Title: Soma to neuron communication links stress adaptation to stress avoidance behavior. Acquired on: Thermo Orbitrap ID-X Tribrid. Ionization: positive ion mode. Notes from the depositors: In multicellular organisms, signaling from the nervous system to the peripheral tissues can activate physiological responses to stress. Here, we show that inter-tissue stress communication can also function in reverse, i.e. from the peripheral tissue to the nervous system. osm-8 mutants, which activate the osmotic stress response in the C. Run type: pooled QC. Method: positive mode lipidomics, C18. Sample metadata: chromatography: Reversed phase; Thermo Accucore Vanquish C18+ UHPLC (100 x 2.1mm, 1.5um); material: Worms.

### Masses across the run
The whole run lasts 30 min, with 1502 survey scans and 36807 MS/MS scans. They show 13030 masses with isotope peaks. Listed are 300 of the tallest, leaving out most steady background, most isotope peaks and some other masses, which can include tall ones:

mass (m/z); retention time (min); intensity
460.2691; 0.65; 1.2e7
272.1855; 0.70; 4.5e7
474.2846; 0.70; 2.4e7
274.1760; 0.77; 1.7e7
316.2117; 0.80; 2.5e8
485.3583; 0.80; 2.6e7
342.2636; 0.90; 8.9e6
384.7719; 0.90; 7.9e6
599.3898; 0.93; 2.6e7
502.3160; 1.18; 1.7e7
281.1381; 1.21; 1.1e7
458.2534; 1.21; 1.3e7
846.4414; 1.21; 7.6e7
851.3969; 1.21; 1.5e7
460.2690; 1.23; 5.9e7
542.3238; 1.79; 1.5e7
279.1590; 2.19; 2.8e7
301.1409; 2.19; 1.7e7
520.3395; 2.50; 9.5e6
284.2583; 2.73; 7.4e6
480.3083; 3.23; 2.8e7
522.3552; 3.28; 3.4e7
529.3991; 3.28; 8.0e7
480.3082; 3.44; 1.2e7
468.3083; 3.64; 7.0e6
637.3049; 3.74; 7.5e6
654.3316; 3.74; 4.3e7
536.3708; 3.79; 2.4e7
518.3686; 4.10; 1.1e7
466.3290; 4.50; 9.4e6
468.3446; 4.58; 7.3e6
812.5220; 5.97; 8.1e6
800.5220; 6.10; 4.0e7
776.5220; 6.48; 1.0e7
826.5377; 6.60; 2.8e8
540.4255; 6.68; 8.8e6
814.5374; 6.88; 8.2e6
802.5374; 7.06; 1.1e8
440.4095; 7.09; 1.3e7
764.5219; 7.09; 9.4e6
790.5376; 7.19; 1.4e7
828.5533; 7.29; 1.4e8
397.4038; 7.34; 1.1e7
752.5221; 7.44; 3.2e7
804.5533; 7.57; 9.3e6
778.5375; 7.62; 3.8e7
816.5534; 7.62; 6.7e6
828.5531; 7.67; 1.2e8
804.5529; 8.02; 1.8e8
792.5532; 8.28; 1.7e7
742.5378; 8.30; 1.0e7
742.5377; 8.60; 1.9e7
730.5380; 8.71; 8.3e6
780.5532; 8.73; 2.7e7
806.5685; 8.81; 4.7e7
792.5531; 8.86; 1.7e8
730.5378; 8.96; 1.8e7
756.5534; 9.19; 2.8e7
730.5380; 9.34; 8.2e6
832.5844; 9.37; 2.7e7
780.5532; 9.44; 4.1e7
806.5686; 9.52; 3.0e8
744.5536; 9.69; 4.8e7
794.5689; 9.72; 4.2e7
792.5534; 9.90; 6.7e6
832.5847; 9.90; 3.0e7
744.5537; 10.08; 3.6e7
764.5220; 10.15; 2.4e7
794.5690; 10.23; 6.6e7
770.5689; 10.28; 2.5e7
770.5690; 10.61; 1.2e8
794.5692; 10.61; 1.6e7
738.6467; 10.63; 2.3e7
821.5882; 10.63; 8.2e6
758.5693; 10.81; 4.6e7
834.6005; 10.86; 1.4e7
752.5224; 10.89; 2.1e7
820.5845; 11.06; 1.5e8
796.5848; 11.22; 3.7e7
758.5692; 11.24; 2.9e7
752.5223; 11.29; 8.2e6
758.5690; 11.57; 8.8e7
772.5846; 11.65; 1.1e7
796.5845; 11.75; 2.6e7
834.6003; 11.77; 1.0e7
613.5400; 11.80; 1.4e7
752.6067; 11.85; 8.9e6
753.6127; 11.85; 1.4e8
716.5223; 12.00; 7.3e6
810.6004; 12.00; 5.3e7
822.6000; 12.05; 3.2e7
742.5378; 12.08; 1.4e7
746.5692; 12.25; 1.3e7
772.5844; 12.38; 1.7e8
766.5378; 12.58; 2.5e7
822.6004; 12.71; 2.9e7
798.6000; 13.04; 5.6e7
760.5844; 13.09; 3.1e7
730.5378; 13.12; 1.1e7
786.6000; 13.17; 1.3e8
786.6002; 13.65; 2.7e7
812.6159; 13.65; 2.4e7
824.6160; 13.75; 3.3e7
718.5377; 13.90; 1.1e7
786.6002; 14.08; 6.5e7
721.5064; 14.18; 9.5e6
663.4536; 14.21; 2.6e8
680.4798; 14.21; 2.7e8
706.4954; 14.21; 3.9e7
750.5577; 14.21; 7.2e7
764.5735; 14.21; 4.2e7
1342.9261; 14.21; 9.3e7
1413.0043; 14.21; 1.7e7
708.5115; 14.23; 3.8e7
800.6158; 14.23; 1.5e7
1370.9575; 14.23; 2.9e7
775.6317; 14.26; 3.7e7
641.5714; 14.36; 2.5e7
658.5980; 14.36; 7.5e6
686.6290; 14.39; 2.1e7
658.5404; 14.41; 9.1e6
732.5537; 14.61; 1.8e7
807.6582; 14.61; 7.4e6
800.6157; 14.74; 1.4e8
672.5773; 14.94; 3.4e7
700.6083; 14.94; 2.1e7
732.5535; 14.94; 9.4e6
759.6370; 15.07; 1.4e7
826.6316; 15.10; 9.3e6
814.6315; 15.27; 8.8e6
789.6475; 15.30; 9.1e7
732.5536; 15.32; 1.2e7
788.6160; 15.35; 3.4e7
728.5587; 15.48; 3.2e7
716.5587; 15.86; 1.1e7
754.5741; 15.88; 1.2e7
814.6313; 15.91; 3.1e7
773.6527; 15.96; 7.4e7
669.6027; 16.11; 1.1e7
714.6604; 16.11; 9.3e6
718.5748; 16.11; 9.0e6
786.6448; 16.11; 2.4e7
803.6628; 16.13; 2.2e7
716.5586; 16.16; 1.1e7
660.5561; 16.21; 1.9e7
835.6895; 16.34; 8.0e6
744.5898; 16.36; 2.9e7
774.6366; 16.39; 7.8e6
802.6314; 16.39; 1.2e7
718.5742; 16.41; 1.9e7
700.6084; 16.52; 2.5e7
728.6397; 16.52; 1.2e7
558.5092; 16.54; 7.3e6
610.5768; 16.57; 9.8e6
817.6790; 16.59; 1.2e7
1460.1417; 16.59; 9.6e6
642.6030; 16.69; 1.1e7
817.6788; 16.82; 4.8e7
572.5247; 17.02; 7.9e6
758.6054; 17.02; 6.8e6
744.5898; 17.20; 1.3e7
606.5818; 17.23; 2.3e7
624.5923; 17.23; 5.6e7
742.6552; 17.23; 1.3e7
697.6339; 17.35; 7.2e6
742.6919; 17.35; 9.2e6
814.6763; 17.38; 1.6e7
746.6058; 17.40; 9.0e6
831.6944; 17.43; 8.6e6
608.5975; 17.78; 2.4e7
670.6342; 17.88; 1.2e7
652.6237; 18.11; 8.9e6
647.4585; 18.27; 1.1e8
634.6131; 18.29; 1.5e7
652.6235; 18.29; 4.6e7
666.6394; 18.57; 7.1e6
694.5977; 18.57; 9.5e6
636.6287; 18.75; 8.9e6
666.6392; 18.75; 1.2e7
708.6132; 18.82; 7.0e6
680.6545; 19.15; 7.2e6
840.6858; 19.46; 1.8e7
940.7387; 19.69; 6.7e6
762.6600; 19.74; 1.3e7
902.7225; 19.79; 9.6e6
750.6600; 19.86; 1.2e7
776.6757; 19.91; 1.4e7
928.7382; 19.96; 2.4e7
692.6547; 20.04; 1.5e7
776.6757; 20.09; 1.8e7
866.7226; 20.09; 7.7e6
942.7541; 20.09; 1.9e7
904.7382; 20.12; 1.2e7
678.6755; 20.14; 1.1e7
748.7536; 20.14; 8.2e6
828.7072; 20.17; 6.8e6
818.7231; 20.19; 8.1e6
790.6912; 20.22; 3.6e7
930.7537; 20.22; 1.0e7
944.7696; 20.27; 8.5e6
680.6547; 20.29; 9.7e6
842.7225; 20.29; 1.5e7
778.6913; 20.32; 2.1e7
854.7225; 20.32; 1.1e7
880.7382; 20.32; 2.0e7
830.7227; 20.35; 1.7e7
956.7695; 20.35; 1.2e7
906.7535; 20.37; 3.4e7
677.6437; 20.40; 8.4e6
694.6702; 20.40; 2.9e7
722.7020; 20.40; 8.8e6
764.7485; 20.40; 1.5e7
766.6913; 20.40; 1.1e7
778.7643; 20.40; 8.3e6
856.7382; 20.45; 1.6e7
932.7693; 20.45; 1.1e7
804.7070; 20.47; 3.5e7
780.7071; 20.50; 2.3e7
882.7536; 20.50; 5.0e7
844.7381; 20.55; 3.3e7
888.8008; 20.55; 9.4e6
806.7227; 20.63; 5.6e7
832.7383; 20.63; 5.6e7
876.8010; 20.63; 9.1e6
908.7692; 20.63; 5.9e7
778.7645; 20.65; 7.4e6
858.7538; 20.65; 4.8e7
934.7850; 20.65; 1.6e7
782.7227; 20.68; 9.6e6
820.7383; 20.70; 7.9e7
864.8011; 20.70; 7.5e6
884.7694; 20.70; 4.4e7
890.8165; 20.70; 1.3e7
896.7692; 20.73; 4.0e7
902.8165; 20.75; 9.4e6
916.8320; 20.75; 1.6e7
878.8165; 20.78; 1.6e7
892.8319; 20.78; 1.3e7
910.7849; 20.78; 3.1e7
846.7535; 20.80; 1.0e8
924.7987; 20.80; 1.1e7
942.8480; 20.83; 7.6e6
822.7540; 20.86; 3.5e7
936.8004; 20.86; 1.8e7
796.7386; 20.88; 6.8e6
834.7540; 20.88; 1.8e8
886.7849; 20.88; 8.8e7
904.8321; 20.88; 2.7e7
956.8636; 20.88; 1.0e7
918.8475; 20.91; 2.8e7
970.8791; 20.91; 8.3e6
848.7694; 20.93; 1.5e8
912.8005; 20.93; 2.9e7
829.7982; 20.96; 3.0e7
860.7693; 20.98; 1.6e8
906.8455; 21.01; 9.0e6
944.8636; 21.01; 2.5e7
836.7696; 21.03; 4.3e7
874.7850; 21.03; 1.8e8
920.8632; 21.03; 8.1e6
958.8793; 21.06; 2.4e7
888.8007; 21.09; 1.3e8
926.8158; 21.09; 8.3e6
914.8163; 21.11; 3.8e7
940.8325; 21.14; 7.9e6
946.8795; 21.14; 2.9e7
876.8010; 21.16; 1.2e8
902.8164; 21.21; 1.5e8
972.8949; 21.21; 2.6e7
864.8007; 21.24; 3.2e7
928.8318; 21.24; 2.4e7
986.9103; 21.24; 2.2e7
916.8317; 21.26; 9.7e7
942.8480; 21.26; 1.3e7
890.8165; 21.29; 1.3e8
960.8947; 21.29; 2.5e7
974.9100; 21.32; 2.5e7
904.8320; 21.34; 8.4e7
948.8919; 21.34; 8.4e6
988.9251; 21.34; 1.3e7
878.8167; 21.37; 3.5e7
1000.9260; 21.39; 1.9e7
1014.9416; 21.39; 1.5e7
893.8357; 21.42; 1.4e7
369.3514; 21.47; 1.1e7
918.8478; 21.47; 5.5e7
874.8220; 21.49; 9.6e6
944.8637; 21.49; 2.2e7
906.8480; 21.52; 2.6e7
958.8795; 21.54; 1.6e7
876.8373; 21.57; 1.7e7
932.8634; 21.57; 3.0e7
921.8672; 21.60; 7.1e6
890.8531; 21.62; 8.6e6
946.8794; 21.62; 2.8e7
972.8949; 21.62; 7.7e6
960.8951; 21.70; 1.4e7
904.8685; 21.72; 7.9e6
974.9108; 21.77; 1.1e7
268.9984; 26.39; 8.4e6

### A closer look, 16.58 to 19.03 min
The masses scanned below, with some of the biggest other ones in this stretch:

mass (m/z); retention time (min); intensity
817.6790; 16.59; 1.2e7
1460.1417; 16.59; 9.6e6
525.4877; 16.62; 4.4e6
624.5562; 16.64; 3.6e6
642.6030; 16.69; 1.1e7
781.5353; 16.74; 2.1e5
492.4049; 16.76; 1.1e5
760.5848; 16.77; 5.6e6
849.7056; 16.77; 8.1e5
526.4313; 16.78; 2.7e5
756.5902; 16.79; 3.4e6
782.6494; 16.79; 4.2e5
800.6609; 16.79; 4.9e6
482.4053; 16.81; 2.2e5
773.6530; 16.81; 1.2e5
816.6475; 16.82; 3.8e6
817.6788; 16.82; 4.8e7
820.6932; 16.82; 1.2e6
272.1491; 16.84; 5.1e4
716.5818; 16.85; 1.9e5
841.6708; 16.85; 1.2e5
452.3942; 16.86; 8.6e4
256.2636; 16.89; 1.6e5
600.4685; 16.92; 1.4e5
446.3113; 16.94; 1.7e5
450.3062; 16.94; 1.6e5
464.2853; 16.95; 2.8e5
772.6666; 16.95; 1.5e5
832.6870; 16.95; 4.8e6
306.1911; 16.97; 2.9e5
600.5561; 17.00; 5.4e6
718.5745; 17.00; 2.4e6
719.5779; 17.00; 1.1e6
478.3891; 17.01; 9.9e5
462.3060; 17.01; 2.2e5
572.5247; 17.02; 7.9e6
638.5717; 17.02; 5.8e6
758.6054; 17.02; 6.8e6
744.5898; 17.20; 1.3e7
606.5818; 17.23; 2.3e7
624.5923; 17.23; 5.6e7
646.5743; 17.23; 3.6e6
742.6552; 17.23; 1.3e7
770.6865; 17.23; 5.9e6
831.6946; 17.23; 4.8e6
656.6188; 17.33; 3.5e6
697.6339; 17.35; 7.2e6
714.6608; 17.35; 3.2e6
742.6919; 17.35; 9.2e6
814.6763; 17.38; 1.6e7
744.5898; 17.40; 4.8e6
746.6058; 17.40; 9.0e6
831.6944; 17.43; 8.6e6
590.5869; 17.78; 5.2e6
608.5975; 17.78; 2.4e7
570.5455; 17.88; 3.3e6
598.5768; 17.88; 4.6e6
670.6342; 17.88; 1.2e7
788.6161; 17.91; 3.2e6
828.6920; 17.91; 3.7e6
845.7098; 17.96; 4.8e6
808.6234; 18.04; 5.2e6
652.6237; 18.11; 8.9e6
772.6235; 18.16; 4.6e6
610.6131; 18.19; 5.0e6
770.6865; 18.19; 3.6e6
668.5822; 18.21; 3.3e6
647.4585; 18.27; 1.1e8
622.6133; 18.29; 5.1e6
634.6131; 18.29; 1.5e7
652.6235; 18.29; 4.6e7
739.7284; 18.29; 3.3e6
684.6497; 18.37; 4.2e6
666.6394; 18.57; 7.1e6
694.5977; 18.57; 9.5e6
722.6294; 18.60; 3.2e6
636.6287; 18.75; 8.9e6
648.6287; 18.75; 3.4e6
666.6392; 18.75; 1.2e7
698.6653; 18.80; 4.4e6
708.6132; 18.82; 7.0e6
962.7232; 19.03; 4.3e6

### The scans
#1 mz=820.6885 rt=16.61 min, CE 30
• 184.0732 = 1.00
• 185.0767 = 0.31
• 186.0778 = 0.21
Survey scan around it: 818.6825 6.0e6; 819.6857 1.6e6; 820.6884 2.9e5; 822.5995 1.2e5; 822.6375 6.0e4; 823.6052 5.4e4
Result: Best ion formula, uncertain: C45H95N3O7P+. Another ion of the same compound would help confirm this. Estimated probability 0.51.
Assigned peaks:
184.0732 C5H15NO4P+

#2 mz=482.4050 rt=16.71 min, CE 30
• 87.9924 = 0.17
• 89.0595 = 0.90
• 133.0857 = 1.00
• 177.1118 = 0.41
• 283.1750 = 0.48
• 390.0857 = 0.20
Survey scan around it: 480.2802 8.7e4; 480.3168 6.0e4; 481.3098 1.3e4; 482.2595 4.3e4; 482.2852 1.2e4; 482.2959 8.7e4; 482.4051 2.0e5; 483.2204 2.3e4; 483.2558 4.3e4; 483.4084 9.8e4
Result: C25H56NO7+; most likely C25H52O7 as [M+NH4]+. No structure assigned. Estimated probability 0.92.
Assigned peaks:
283.1750 C12H27O7+ (C13H29N lost)
Ranked candidates for C25H52O7 [M+NH4]+:
CCCCCCCCCCCCCOCCOCCOCCOCCOCCOCCO (28%)
CCCCCCCCCCCC(C)OCCOCCOCCOCCOCCOCCO (in silico) (6%)
other (66%)

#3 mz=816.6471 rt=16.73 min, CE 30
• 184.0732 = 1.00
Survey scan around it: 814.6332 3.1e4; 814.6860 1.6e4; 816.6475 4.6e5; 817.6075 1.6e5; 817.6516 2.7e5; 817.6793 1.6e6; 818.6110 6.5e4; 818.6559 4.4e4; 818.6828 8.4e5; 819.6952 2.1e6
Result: C46H91NO8P+; most likely C46H90NO8P as [M+H]+. No structure assigned. Estimated probability 1.00.
Assigned peaks:
184.0732 C5H15NO4P+

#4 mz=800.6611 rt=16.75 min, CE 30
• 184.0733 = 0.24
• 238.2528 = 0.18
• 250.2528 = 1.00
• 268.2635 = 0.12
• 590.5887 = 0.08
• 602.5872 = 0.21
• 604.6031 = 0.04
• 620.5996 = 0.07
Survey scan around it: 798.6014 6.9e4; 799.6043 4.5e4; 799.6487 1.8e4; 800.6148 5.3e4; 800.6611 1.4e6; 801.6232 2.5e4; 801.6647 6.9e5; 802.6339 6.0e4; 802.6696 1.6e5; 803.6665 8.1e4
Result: [M+H]+ of HexCer 40:1;O3, C46H89NO9. Estimated probability 0.95.
Assigned peaks:
604.6031 C40H78NO2+ (C6H12O7 lost)
602.5872 C40H76NO2+ (C6H14O7 lost)
268.2635 C17H34NO+
250.2528 C17H32N+
238.2528 C16H32N+

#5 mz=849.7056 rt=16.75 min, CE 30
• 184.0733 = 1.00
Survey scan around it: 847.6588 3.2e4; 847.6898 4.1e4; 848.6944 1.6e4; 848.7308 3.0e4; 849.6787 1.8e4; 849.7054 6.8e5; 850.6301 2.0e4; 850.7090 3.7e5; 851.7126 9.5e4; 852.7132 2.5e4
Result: Ion formula C47H98N2O8P+; adduct and structure open. Estimated probability 0.98.
Assigned peaks:
184.0733 C5H15NO4P+

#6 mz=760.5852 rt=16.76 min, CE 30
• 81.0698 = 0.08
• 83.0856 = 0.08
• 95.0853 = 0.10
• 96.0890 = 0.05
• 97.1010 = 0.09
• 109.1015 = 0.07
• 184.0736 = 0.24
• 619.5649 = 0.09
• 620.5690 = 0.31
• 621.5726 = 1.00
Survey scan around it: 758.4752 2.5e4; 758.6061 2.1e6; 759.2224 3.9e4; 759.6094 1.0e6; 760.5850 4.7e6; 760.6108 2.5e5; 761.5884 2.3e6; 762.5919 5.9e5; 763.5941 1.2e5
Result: Ion formula C42H83NO8P+; adduct and structure open. Estimated probability 0.92.
Assigned peaks:
619.5649 C40H75O4+ (C2H8NO4P lost)
184.0736 C5H15NO4P+
109.1015 C8H13+
97.1010 C7H13+
95.0853 C7H11+
83.0856 C6H11+
81.0698 C6H9+

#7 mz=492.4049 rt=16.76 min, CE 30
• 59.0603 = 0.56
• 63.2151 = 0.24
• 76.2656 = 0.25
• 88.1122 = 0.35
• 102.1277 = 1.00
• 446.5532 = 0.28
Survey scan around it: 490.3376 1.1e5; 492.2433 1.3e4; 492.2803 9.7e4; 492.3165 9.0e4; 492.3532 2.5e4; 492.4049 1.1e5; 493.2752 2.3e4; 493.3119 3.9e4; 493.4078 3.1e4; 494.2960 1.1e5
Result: Best ion formula, uncertain: C30H54NO4+. Estimated probability 0.65. The spectrum may be mixed.
Assigned peaks:
102.1277 C6H16N+
88.1122 C5H14N+

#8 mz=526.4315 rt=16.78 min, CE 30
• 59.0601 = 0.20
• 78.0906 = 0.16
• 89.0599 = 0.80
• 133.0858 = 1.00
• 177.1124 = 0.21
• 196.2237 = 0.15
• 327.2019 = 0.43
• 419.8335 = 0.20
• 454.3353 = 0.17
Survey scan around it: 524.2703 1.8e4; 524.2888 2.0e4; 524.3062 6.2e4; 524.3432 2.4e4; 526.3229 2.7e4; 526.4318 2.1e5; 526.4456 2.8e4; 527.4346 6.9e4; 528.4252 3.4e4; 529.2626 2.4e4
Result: C27H60NO8+; most likely C27H56O8 as [M+NH4]+. No structure assigned. Estimated probability 0.95.
Assigned peaks:
454.3353 C22H48NO8+ (C5H12 lost)
Ranked candidates for C27H56O8 [M+NH4]+:
CCCCCCCCCCCCCOCCOCCOCCOCCOCCOCCOCCO (19%)
CCCCCCCCCCCC(C)OCCOCCOCCOCCOCCOCCOCCO (in silico) (10%)
other (71%)

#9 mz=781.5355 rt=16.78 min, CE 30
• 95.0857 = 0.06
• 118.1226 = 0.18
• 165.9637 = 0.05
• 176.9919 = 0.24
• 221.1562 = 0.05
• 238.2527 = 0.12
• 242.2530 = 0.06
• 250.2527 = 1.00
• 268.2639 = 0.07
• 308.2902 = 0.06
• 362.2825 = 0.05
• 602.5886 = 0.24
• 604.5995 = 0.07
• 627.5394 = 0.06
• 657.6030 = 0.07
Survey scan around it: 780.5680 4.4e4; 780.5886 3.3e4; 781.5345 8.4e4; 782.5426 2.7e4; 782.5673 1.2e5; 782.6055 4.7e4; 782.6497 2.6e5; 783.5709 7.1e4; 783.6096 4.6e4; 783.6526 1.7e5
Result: Ion formula C42H79NaO9P+; adduct and structure open. Another ion of the same compound would help confirm this. Much of the strong signal is not assigned to this ion.

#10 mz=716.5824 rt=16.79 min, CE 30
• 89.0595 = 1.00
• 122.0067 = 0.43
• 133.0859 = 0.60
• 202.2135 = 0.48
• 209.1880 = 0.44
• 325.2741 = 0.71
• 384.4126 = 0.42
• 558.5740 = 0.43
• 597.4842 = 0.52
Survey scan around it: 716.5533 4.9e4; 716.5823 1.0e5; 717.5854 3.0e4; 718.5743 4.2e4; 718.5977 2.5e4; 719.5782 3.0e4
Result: Best ion formula, uncertain: C44H78NO6+.
Assigned peaks:
325.2741 C20H37O3+

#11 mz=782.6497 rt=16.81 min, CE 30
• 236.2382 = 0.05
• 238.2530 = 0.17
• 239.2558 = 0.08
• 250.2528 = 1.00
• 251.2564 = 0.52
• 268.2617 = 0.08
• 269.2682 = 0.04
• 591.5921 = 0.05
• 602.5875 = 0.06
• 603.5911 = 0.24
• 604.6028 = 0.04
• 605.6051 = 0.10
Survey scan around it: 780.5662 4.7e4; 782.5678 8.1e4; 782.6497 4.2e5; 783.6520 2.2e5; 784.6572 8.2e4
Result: Elutes with scan 4, and together they fit one molecule, C46H89NO9, as [M+H]+ there and [M+H-H2O]+ here. That would make the ion C46H88NO8+.
Assigned peaks:
604.6028 C40H78NO2+ (C6H10O6 lost)
602.5875 C40H76NO2+ (C6H12O6 lost)
250.2528 C17H32N+
238.2530 C16H32N+

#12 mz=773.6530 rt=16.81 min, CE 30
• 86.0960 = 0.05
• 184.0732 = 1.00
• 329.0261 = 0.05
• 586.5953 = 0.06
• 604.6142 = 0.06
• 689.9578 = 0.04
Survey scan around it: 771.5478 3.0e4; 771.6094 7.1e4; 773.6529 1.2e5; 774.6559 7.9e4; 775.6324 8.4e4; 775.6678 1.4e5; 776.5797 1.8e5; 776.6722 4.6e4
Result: SM 39:1;O2, C44H89N2O6P, [M+H]+; sphingomyelin by its class-specific fragments.
Assigned peaks:
184.0732 C5H15NO4P+
86.0960 C5H12N+

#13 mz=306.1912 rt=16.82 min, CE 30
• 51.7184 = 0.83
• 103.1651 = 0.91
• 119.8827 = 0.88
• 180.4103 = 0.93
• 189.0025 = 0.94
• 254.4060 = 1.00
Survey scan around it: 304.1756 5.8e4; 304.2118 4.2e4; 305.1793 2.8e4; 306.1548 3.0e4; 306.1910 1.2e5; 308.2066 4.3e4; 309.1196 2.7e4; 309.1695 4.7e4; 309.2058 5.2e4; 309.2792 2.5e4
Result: Best ion formula, uncertain: C14H28NO6+. Another ion of the same compound would help confirm this. Much of the strong signal is not assigned to this ion.

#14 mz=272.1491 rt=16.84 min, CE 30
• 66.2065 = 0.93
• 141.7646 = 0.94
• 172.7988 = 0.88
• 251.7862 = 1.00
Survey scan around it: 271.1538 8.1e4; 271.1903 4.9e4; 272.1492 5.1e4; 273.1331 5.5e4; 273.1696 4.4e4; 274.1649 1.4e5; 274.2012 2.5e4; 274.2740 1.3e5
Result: Best ion formula, uncertain: C13H22NO5+. Another ion of the same compound would help confirm this. Much of the strong signal is not assigned to this ion.

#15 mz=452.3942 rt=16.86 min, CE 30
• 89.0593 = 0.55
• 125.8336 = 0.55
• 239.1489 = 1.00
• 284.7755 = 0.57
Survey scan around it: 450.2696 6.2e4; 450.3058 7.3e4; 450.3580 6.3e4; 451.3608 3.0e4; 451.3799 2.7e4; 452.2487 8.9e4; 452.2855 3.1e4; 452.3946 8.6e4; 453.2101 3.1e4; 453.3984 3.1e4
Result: Best ion formula, uncertain: C24H54NO6+. Estimated probability 0.62. The spectrum may be mixed.
Assigned peaks:
239.1489 C10H23O6+
Ranked candidates for C24H50O6 [M+NH4]+:
CCCCCCCCCCCCCCOCCOCCOCCOCCOCCO (34%)
other (66%)

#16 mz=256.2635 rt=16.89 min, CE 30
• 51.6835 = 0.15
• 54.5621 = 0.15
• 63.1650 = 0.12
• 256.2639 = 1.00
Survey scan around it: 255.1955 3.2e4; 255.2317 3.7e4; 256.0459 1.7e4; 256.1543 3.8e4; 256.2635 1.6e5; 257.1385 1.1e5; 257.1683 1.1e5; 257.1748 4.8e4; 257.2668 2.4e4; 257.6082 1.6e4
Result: Best ion formula, uncertain: C16H34NO+. Possibly formed in the source.

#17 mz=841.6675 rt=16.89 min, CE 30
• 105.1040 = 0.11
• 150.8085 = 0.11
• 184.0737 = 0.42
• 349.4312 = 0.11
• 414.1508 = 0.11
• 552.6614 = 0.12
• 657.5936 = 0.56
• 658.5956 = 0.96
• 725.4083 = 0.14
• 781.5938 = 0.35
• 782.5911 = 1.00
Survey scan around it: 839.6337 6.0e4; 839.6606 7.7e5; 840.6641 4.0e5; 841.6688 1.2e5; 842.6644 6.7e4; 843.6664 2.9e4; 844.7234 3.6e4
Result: Tentatively the lipid SM 41:1;O3 (C46H93N2O7P, [M+Na]+). What was isolated is the M+2 isotope of that ion. Estimated probability 0.59.

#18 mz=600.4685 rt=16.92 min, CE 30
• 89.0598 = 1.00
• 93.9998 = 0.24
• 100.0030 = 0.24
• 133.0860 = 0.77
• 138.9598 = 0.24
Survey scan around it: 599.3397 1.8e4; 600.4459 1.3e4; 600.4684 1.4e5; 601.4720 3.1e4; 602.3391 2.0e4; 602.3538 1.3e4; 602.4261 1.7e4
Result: Best ion formula, uncertain: C30H66NO10+. Estimated probability 0.67.
Assigned peaks:
133.0860 C6H13O3+
89.0598 C4H9O2+

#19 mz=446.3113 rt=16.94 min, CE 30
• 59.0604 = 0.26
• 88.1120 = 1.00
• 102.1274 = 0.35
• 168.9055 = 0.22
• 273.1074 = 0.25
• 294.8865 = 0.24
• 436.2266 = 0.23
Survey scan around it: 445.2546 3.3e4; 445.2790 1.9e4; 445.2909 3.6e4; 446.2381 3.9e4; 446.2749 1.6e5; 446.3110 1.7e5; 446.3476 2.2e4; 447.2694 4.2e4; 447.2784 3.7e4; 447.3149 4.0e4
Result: Low-mass fragments fit 102.1274 C6H16N+, 88.1120 C5H14N+, 59.0604 C2H7N2+. The spectrum may be mixed.

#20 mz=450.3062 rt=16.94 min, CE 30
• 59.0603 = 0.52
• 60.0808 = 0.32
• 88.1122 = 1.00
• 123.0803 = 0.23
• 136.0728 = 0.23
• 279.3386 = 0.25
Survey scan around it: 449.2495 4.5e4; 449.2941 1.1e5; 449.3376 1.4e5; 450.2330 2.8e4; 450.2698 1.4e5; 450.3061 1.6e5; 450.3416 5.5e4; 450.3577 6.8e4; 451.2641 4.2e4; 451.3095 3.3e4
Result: Best ion formula, uncertain: C22H44NO8+. Another ion of the same compound would help confirm this. Estimated probability 0.61. The spectrum may be mixed.
Assigned peaks:
123.0803 C8H11O+
88.1122 C5H14N+
60.0808 C3H10N+

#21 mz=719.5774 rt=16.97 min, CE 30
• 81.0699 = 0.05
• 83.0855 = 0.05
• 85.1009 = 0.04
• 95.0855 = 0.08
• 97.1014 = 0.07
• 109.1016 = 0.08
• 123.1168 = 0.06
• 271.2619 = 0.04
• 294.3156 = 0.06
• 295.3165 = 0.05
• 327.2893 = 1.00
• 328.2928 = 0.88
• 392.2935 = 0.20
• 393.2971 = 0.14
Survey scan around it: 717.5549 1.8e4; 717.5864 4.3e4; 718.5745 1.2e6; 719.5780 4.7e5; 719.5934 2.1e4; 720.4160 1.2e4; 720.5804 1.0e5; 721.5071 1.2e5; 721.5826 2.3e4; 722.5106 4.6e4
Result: [M+H]+ of PE O-35:1, C40H80NO7P. What was isolated is the M+1 isotope of that ion. Estimated probability 0.92.

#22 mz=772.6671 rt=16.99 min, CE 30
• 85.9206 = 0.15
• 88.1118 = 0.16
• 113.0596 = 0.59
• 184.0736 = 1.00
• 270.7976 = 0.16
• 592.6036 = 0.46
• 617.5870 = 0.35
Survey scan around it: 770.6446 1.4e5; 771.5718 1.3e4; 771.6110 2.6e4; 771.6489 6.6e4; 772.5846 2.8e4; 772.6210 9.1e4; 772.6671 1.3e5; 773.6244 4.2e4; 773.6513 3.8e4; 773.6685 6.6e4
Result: Neutral losses: C6H12O6 to 592.6036. Low-mass fragments fit 113.0596 C6H9O2+, 88.1118 C5H14N+.

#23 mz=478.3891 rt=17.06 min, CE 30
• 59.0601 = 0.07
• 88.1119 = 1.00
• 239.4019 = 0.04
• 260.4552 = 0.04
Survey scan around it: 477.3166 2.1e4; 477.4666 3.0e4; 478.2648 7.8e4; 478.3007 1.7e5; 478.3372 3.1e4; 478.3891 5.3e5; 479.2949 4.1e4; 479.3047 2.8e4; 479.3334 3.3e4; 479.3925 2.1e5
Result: Best ion formula, uncertain: C29H52NO4+. Estimated probability 0.76.
Assigned peaks:
88.1119 C5H14N+

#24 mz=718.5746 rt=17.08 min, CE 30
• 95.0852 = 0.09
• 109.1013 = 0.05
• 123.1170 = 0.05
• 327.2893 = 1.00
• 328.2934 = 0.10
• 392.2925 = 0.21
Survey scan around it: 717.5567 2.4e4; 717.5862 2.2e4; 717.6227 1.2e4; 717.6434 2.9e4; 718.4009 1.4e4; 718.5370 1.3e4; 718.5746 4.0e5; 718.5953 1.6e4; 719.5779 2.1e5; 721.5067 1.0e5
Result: C40H81NO7P+; most likely C40H80NO7P as [M+H]+. No structure assigned. Estimated probability 0.98.
Assigned peaks:
392.2925 C20H43NO4P+
327.2893 C20H39O3+
123.1170 C9H15+
109.1013 C8H13+
95.0852 C7H11+

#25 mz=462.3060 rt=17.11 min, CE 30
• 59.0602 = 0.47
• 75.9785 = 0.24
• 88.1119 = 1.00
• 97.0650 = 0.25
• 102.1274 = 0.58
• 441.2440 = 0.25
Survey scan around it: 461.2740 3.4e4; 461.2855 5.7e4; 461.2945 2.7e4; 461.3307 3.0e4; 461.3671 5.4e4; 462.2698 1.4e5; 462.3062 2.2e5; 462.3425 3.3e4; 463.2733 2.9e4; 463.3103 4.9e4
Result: Low-mass fragments fit 102.1274 C6H16N+, 97.0650 C6H9O+, 88.1119 C5H14N+, 59.0602 C2H7N2+. The spectrum may be mixed.

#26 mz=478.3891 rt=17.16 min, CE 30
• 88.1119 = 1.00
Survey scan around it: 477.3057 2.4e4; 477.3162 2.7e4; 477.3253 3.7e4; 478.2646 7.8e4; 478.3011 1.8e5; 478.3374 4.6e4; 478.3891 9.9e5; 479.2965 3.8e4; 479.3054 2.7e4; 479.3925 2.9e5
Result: Ion formula C29H52NO4+; adduct and structure open. Estimated probability 0.97.
Assigned peaks:
88.1119 C5H14N+

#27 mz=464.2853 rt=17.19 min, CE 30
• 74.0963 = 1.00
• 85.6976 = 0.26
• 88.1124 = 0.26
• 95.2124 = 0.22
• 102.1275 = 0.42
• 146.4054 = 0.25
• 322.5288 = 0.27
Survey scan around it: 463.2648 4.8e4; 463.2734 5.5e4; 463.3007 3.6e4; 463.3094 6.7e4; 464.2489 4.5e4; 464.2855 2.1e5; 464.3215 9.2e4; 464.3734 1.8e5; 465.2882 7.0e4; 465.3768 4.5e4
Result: Best ion formula, uncertain: C22H42NO9+. Another ion of the same compound would help confirm this. Estimated probability 0.80. The spectrum may be mixed.
Assigned peaks:
102.1275 C6H16N+
88.1124 C5H14N+
74.0963 C4H12N+

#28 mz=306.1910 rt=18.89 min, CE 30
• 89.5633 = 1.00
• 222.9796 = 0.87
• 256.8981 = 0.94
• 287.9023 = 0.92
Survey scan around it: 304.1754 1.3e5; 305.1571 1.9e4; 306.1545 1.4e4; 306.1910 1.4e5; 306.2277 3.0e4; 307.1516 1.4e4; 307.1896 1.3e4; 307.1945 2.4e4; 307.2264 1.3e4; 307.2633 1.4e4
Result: Best ion formula, uncertain: C14H28NO6+. This scan alone may not settle the call. Much of the strong signal is not assigned to this ion.

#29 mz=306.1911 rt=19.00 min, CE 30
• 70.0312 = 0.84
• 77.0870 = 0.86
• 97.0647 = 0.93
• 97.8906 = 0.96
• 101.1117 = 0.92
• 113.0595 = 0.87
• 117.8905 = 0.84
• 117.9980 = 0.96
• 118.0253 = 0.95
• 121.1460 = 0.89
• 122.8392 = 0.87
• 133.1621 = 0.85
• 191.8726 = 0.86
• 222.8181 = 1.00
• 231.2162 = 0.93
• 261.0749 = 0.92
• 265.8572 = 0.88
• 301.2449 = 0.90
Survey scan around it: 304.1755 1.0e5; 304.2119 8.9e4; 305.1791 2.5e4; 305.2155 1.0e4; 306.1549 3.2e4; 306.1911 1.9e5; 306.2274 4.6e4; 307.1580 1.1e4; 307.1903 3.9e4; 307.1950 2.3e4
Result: Best ion formula, uncertain: C14H28NO6+. This scan alone may not settle the call. Much of the strong signal is not assigned to this ion.

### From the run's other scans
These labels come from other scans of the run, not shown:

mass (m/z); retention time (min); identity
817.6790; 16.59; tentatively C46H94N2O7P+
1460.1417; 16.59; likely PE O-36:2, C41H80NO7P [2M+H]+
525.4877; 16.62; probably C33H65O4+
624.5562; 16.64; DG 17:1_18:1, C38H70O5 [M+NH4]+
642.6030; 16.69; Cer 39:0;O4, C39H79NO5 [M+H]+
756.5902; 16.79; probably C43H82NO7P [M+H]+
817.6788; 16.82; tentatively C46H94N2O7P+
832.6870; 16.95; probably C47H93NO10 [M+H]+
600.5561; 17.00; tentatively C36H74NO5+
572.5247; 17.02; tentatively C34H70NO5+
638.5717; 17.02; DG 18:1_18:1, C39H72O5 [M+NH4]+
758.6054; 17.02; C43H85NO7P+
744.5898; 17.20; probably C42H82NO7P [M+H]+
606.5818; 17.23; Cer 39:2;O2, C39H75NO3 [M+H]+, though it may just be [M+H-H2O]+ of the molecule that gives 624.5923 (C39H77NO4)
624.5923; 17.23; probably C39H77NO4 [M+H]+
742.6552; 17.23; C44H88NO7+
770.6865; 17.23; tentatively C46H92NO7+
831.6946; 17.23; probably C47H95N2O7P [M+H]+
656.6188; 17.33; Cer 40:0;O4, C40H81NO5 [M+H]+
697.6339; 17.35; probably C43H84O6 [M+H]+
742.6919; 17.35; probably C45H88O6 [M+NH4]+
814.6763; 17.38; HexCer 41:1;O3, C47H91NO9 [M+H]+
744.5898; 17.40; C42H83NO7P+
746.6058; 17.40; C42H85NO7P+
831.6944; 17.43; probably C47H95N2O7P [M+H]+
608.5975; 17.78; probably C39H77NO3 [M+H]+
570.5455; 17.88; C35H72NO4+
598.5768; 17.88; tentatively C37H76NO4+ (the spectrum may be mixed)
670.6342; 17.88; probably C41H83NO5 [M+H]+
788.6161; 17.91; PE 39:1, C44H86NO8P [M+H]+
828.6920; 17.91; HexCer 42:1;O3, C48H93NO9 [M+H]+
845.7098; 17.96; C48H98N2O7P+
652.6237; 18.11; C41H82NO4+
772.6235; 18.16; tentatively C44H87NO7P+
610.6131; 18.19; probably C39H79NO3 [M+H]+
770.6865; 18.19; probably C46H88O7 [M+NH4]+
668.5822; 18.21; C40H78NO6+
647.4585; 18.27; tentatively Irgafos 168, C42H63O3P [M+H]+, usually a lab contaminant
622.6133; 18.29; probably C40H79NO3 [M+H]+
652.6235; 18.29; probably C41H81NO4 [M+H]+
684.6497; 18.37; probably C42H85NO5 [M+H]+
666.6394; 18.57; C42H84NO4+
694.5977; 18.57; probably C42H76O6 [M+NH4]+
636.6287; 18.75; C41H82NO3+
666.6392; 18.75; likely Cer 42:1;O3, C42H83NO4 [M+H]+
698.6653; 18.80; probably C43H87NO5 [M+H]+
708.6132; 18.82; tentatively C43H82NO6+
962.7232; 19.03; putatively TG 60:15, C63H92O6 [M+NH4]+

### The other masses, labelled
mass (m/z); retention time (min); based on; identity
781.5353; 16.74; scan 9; probably C42H79NaO9P+ (the spectrum may be mixed)
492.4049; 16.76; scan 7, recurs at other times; tentatively C30H54NO4+ (the spectrum may be mixed) (perhaps background, or a peak's tail)
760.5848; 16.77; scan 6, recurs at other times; C42H83NO8P+ (perhaps background, or a peak's tail)
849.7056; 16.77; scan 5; C47H98N2O8P+
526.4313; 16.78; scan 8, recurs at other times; probably C27H56O8 [M+NH4]+ (perhaps background, or a peak's tail)
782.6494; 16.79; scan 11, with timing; probably [M+H-H2O]+ of the molecule that gives 800.6609 (HexCer 40:1;O3)
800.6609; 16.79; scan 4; HexCer 40:1;O3, C46H89NO9 [M+H]+
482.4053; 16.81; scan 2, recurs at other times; probably C25H52O7 [M+NH4]+ (perhaps background, or a peak's tail)
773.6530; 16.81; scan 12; SM 39:1;O2, C44H89N2O6P [M+H]+
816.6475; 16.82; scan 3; probably C46H90NO8P [M+H]+
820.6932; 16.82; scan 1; tentatively C45H95N3O7P+
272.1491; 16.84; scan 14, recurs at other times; tentatively C13H22NO5+ (the spectrum may be mixed) (perhaps background, or a peak's tail)
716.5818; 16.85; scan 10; tentatively C44H78NO6+
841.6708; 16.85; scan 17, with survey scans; probably an isotope peak of 839.6606
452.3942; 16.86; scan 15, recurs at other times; tentatively C24H54NO6+ (the spectrum may be mixed) (perhaps background, or a peak's tail)
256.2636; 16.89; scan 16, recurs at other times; tentatively C16H34NO+ (perhaps background, or a peak's tail)
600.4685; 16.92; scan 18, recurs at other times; tentatively C30H66NO10+ (perhaps background, or a peak's tail)
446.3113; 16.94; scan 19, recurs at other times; no label (perhaps background, or a peak's tail)
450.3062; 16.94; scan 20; tentatively C22H44NO8+ (the spectrum may be mixed)
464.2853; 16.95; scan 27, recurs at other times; tentatively C22H42NO9+ (the spectrum may be mixed) (perhaps background, or a peak's tail)
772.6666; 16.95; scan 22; no label
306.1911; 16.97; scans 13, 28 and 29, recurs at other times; tentatively C14H28NO6+ (the spectrum may be mixed) (perhaps background, or a peak's tail)
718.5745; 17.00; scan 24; probably C40H80NO7P [M+H]+
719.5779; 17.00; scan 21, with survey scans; probably an isotope peak of 718.5745
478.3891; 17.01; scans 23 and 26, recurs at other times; tentatively C29H52NO4+ (perhaps background, or a peak's tail)
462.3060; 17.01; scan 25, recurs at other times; no label (perhaps background, or a peak's tail)
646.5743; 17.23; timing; probably [M+Na]+ of the molecule that gives 624.5923 (C39H77NO4)
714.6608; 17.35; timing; probably [M+NH4]+ of the molecule that gives 697.6339 (C43H84O6)
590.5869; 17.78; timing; probably [M+H-H2O]+ of the molecule that gives 608.5975 (C39H77NO3)
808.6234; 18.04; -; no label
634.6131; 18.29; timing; probably [M+H-H2O]+ of the molecule that gives 652.6235 (C41H81NO4)
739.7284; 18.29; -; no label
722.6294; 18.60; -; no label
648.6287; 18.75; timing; probably [M+H-H2O]+ of the molecule that gives 666.6392 (likely Cer 42:1;O3)

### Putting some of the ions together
- At 16.79 min, 2 masses probably come from one molecule, HexCer 40:1;O3 (C46H89NO9): 800.6609 [M+H]+ and 782.6494 [M+H-H2O]+.
- At 17.23 min, 2 masses probably come from one molecule, C39H77NO4: 624.5923 [M+H]+ and 646.5743 [M+Na]+.
- At 17.35 min, 2 masses probably come from one molecule, C43H84O6: 697.6339 [M+H]+ and 714.6608 [M+NH4]+.
- At 17.78 min, 2 masses probably come from one molecule, C39H77NO3: 608.5975 [M+H]+ and 590.5869 [M+H-H2O]+.
- At 18.29 min, 2 masses probably come from one molecule, C41H81NO4: 652.6235 [M+H]+ and 634.6131 [M+H-H2O]+.
- At 18.75 min, 2 masses probably come from one molecule, likely Cer 42:1;O3 (C42H83NO4): 666.6392 [M+H]+ and 648.6287 [M+H-H2O]+.